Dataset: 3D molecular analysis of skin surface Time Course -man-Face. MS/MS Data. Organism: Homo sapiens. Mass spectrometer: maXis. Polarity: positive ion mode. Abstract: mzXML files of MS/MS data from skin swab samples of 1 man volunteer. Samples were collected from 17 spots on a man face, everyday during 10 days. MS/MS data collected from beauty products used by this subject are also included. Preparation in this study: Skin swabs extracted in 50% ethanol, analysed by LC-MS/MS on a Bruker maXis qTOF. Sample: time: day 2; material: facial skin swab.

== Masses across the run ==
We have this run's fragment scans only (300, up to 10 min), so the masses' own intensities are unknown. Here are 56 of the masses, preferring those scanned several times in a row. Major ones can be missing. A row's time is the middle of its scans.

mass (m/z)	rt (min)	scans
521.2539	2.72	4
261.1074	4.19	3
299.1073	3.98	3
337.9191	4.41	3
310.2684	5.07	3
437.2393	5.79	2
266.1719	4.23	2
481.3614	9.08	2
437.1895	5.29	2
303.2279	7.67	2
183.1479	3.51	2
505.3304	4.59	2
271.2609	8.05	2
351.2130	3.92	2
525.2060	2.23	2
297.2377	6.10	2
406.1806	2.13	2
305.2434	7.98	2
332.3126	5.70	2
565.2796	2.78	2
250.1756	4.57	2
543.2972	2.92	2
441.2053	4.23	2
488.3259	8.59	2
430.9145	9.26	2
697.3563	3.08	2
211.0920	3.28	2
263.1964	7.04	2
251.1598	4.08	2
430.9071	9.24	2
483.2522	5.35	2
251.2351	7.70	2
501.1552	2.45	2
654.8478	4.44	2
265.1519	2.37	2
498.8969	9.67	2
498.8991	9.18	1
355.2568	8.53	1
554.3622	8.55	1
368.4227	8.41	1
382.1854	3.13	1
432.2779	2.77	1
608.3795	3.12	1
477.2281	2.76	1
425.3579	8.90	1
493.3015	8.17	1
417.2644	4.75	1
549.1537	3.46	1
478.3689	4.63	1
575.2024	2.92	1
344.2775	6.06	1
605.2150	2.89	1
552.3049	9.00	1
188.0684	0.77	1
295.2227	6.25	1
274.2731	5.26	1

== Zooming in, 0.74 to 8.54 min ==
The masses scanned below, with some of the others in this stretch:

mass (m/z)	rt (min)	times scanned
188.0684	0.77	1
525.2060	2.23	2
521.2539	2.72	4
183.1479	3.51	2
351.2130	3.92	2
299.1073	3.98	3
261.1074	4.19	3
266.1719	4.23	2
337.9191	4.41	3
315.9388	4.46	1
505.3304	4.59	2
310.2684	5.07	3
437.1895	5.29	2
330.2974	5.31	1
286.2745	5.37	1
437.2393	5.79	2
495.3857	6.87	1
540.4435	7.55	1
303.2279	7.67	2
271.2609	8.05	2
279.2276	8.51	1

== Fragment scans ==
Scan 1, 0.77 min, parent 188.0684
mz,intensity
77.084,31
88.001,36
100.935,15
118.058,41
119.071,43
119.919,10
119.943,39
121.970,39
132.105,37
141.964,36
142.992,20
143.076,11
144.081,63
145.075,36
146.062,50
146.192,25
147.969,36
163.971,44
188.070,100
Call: The ion is C9H11NNaO2+. Another ion of the same compound would help confirm this. Much of the strong signal is not assigned to this ion.

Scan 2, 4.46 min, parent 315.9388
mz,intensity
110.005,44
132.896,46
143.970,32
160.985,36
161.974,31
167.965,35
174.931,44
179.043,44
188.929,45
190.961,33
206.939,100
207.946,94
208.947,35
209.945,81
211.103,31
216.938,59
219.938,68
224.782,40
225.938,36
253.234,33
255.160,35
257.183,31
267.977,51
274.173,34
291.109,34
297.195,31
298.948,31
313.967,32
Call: Likely inorganic or metal-containing ion. Estimated probability 0.65.

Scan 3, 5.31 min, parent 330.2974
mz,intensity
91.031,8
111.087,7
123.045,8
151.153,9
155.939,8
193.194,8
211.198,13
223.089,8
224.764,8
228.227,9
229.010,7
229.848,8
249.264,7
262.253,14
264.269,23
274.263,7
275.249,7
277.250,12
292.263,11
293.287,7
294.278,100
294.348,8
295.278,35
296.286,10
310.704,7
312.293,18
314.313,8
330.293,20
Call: Ion formula probably C19H40NO3+. A better scan would help confirm this. Estimated probability 0.68.
Assigned peaks:
262.253 C18H32N+
264.269 C18H34N+
294.278 C19H36NO+ (2 H2O lost)

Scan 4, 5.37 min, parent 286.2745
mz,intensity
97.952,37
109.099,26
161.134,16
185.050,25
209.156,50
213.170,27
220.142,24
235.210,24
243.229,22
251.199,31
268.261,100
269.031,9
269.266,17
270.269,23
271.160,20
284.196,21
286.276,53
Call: The ion is C17H36NO2+. A better scan would help confirm this. Much of the strong signal is not assigned to this ion.

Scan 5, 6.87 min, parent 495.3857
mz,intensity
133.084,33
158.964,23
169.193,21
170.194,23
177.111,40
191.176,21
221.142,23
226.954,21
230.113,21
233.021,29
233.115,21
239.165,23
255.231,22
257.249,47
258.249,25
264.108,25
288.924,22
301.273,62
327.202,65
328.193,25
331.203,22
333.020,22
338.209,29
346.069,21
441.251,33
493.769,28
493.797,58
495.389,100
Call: Ion formula probably C26H55O8+. Much of the strong signal is not assigned to this ion.

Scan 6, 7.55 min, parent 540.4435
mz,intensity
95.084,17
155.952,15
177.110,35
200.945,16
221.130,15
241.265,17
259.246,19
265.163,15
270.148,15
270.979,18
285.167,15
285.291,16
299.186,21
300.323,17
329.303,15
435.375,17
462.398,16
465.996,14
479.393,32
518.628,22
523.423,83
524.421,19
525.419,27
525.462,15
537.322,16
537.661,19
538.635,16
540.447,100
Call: Ion formula probably C28H62NO8+. A better scan would help confirm this.

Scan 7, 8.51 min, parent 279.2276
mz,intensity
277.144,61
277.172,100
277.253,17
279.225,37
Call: The ion is C16H32NaO2+. Another ion of the same compound would help confirm this. Much of the strong signal is not assigned to this ion.

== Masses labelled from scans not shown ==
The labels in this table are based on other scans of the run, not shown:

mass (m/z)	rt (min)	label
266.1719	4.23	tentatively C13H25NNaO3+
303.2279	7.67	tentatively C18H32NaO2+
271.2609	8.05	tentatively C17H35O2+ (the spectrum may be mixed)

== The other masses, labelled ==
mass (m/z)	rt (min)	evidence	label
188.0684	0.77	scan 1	probably C9H11NNaO2+ (the spectrum may be mixed)
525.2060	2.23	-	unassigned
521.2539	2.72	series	probably a PEG-type polymer or detergent, one of a series with steps of C2H4O
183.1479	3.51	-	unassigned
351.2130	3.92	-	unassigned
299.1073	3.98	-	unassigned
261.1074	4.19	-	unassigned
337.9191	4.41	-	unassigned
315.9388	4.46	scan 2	probably an inorganic or metal-containing ion
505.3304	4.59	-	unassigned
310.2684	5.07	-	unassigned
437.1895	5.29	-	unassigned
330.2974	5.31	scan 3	tentatively C19H40NO3+
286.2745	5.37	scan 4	probably C17H36NO2+ (the spectrum may be mixed)
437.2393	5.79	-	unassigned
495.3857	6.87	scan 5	tentatively C26H55O8+ (the spectrum may be mixed)
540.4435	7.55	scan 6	tentatively C28H62NO8+
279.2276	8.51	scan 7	probably C16H32NaO2+ (the spectrum may be mixed)